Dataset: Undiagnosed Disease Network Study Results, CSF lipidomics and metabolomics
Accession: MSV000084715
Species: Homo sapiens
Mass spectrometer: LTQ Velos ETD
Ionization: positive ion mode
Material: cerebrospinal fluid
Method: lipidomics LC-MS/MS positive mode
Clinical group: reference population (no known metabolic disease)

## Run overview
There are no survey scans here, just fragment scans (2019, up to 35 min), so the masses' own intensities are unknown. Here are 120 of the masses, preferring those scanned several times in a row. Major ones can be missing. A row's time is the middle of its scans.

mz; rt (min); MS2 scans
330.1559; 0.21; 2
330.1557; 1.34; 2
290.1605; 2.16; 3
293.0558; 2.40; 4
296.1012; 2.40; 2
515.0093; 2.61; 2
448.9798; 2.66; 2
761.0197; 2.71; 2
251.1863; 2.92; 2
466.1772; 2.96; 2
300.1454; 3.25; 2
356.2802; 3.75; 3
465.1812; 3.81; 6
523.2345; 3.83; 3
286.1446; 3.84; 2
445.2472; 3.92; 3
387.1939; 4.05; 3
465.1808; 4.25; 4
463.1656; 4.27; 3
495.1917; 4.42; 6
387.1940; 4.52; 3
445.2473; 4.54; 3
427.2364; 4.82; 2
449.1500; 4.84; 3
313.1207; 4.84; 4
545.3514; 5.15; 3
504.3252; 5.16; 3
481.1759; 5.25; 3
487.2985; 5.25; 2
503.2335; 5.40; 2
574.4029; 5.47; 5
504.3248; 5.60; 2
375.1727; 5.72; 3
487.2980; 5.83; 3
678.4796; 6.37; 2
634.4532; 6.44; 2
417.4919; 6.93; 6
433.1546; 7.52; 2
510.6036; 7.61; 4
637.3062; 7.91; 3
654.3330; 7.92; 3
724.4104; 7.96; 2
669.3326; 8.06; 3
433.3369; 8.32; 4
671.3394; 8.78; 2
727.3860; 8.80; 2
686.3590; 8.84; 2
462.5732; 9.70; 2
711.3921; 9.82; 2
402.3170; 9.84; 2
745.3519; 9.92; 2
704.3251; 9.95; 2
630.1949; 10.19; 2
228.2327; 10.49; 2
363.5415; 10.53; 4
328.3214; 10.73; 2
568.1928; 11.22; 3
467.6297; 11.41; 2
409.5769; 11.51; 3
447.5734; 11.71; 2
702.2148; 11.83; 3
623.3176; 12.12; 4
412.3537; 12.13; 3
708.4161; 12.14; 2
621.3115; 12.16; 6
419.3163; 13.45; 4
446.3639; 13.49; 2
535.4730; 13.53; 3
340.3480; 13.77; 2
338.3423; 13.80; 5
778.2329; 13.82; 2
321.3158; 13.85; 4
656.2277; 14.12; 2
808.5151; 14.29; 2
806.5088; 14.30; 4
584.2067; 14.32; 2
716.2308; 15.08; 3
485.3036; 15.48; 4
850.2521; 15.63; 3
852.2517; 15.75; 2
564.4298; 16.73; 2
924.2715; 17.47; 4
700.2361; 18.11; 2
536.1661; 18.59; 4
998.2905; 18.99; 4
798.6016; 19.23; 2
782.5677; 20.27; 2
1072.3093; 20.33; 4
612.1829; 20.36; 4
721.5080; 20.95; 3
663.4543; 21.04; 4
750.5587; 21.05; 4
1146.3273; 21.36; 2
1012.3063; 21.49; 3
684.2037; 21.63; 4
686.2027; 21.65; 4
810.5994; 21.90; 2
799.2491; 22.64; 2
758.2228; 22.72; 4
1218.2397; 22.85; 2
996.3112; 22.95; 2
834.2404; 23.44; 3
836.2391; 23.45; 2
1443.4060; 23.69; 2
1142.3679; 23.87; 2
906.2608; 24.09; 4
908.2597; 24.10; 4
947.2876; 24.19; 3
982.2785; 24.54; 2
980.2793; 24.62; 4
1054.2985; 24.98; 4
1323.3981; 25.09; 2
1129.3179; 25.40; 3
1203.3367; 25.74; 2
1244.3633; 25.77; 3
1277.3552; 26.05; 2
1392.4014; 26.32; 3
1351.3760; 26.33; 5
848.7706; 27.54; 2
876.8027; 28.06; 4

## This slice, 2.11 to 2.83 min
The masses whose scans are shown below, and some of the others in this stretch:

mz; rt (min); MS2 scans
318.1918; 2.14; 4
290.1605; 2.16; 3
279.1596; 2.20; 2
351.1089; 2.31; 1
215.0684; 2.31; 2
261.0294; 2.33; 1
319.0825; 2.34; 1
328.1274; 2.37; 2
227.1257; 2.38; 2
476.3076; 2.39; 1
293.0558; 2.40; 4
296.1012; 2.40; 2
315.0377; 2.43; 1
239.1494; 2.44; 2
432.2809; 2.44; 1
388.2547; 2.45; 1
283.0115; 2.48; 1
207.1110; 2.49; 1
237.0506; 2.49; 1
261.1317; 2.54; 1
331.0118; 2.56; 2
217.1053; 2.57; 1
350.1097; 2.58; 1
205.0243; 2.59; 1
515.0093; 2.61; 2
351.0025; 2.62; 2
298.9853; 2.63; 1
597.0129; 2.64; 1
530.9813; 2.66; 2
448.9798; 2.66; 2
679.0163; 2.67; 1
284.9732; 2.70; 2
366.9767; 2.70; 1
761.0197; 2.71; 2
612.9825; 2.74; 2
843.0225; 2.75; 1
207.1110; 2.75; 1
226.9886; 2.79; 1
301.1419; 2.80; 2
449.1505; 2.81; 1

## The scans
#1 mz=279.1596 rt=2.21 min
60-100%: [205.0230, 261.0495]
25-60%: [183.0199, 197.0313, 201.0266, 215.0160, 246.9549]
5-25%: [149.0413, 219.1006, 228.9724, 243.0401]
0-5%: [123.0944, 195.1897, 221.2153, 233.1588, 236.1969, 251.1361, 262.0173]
Tentative composition C16H23O4+. A better scan would help confirm this. Some main peaks are unassigned, so the spectrum may be mixed.

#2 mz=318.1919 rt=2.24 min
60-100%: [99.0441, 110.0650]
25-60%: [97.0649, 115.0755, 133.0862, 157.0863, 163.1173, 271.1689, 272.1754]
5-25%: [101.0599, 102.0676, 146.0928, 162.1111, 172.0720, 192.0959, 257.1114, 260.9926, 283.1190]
The ion is C15H28NO6+. A better scan would help confirm this.

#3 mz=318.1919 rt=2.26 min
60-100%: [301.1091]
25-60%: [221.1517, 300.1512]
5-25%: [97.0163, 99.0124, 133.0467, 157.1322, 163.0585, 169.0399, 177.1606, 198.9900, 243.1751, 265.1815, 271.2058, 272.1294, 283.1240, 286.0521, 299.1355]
The ion is C15H28NO6+. A better scan would help confirm this. Some main peaks are unassigned, so the spectrum may be mixed.

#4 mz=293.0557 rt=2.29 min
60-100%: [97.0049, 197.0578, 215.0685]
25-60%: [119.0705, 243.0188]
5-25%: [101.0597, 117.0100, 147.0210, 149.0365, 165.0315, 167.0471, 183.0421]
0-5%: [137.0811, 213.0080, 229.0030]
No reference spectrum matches. Formula candidates: C7H19O8P2+, score 0.51; C12H15NaO5P+, score 0.10. Top candidate: [M+H]+ of C7H18O8P2. If C7H19O8P2+: assigned ions: 243.0188 C6H13O6P2+, 197.0578 C6H14O5P+, 183.0421 C5H12O5P+, 167.0471 C5H12O4P+, 165.0315 C5H10O4P+, 149.0365 C5H10O3P+, 147.0210 C5H8O3P+, 119.0705 C5H11O3+, 101.0597 C5H9O2+, 97.0049 CH6O3P+.

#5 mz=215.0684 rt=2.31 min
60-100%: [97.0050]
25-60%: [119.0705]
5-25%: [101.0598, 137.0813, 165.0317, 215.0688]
Tentative composition C6H16O6P+. Confidence 0.68.
Peak assignments: 215.0688 precursor; 165.0317 C5H10O4P+; 119.0705 C5H11O3+ (loss of CH5O3P); 101.0598 C5H9O2+; 97.0050 CH6O3P+

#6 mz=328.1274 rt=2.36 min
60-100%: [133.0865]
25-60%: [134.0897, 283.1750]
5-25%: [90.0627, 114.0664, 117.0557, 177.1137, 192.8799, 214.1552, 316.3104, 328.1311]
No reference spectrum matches. Formula: undetermined. By mass alone: 133.0865 C6H13O3+, 114.0664 C4H8N3O+. Commonly read as 133.0865 (polyethylene glycol unit), though other structures fit.

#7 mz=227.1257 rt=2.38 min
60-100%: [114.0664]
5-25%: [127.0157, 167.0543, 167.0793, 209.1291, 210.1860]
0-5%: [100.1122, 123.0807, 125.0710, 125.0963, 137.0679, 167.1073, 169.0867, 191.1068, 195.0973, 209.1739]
Tentative composition C8H15N6O2+. Another ion of the same compound would help confirm this. Confidence 0.66.
Peak assignments: 114.0664 C4H8N3O+

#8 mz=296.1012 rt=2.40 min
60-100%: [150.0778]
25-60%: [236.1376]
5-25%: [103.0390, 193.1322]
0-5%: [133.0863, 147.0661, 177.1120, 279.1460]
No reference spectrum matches. Formula: undetermined. By mass alone: 150.0778 C6H8N5+, 103.0390 C4H7O3+.

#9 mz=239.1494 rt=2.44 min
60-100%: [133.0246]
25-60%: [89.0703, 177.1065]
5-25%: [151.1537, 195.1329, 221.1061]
The ion is C10H23O6+. A better scan would help confirm this. Some main peaks are unassigned, so the spectrum may be mixed.

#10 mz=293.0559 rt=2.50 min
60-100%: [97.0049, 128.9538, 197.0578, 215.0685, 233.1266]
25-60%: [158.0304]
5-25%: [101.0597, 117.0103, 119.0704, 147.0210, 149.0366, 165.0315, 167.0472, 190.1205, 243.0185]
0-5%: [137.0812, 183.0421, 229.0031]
Tentative composition C7H19O8P2+. Another ion of the same compound would help confirm this.

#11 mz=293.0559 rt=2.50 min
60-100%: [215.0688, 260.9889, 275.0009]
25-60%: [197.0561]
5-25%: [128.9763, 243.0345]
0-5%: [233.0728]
Tentative composition C7H19O8P2+. Another ion of the same compound would help confirm this. Some main peaks are unassigned, so the spectrum may be mixed.

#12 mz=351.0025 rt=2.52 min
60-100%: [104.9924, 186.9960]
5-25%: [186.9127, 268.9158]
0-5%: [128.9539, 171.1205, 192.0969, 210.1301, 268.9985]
Reads as salt cluster ion (C8H12O8Na5+). Confidence 0.97.

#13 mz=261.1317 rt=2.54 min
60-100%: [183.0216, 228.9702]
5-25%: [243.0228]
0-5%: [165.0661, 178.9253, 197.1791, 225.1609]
Tentative composition C10H22NaO6+. Another ion of the same compound would help confirm this. Some main peaks are unassigned, so the spectrum may be mixed.

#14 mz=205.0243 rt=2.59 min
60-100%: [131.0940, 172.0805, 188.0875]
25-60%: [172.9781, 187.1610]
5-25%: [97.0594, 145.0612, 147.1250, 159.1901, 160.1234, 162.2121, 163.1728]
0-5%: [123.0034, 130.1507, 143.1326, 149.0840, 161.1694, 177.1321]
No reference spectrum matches. Formula: undetermined.

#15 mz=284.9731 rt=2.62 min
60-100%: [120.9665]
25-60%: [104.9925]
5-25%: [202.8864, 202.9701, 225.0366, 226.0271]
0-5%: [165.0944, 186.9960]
Reads as inorganic or metal-containing ion. Confidence 0.80.

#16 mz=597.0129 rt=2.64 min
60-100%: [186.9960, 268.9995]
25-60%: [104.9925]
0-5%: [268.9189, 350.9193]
Reads as salt cluster ion (C14H21O14Na8+). Confidence 0.94.

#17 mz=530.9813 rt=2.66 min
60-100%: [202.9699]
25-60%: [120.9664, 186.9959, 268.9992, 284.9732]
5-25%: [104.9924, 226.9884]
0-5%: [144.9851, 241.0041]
Reads as inorganic or metal-containing ion. Confidence 0.80.

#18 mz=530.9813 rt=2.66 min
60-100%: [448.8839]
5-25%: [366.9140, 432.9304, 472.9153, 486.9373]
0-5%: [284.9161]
Reads as inorganic or metal-containing ion. Confidence 0.65.

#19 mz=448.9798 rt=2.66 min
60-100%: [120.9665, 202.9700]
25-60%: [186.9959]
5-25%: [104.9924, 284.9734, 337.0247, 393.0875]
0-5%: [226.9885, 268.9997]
Reads as inorganic or metal-containing ion. Confidence 0.80.

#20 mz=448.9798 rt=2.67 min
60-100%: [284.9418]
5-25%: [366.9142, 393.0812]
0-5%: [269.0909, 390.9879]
Reads as inorganic or metal-containing ion. Confidence 0.65.

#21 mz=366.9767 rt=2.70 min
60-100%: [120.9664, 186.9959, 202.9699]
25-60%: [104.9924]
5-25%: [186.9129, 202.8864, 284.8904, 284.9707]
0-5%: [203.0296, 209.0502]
Reads as salt cluster ion (C6H12O10PNa4+). Confidence 0.93.

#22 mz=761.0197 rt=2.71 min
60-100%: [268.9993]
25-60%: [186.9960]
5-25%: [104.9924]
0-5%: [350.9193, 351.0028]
Reads as salt cluster ion (C18H27O18Na10+). Confidence 0.85.

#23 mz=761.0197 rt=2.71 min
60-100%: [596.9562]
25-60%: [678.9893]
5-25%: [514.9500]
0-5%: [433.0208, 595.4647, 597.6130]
Reads as salt cluster ion (C18H27O18Na10+). A better scan would help confirm this. Confidence 0.84.

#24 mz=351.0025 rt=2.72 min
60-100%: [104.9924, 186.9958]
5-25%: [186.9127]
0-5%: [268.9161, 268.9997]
Reads as salt cluster ion (C8H12O8Na5+). Confidence 0.97.

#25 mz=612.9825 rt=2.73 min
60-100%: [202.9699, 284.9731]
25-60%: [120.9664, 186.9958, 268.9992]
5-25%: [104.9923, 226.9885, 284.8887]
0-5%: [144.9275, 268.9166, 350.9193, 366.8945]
Reads as inorganic or metal-containing ion. Confidence 0.80.

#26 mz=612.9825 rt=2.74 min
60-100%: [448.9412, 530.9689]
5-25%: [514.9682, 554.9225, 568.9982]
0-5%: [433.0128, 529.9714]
Reads as inorganic or metal-containing ion. Confidence 0.65.

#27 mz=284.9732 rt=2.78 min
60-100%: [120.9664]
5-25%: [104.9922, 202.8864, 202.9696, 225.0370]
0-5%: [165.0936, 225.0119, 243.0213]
Reads as inorganic or metal-containing ion. Confidence 0.80.

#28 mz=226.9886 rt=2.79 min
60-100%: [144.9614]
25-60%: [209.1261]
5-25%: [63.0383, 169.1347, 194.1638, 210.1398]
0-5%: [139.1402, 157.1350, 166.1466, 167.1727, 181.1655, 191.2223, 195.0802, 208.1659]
Reads as salt cluster ion (C4H7O5Na4+). A better scan would help confirm this. Confidence 0.94.

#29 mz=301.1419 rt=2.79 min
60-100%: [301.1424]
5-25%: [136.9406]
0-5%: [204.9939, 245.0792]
Tentative composition C16H22NaO4+. A better scan would help confirm this.

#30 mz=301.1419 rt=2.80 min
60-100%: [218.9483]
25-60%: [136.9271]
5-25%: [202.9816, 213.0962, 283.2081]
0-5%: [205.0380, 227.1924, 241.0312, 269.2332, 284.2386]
Tentative composition C16H22NaO4+. A better scan would help confirm this.

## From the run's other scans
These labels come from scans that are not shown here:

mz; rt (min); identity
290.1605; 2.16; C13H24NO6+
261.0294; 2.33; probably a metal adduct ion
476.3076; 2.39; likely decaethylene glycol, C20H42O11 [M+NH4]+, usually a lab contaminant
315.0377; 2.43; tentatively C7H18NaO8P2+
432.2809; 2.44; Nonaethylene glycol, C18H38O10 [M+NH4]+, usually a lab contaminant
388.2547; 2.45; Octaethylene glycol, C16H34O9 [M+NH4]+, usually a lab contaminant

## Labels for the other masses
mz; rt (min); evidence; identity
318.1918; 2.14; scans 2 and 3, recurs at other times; probably C15H28NO6+ (perhaps background, or a peak's tail)
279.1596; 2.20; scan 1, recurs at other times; tentatively C16H23O4+ (the spectrum may be mixed) (perhaps background, or a peak's tail)
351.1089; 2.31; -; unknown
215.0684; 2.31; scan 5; tentatively C6H16O6P+
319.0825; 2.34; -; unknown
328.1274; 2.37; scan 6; unknown
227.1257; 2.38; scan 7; tentatively C8H15N6O2+
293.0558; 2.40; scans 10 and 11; tentatively C7H19O8P2+
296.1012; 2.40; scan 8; unknown
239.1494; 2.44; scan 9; probably C10H23O6+ (the spectrum may be mixed)
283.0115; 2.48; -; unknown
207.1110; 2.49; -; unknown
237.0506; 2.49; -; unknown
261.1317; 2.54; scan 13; tentatively C10H22NaO6+ (the spectrum may be mixed)
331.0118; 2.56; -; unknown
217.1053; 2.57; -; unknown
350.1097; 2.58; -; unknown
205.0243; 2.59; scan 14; unknown
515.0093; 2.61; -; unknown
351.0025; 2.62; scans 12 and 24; probably a salt cluster ion
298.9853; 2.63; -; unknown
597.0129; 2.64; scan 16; probably a salt cluster ion
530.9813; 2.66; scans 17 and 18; probably an inorganic or metal-containing ion
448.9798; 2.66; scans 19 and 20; probably an inorganic or metal-containing ion
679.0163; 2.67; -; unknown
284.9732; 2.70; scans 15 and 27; probably an inorganic or metal-containing ion
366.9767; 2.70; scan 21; probably a salt cluster ion
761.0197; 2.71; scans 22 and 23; probably a salt cluster ion
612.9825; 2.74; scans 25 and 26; probably an inorganic or metal-containing ion
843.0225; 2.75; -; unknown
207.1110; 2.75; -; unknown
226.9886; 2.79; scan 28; probably a salt cluster ion
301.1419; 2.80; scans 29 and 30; tentatively C16H22NaO4+
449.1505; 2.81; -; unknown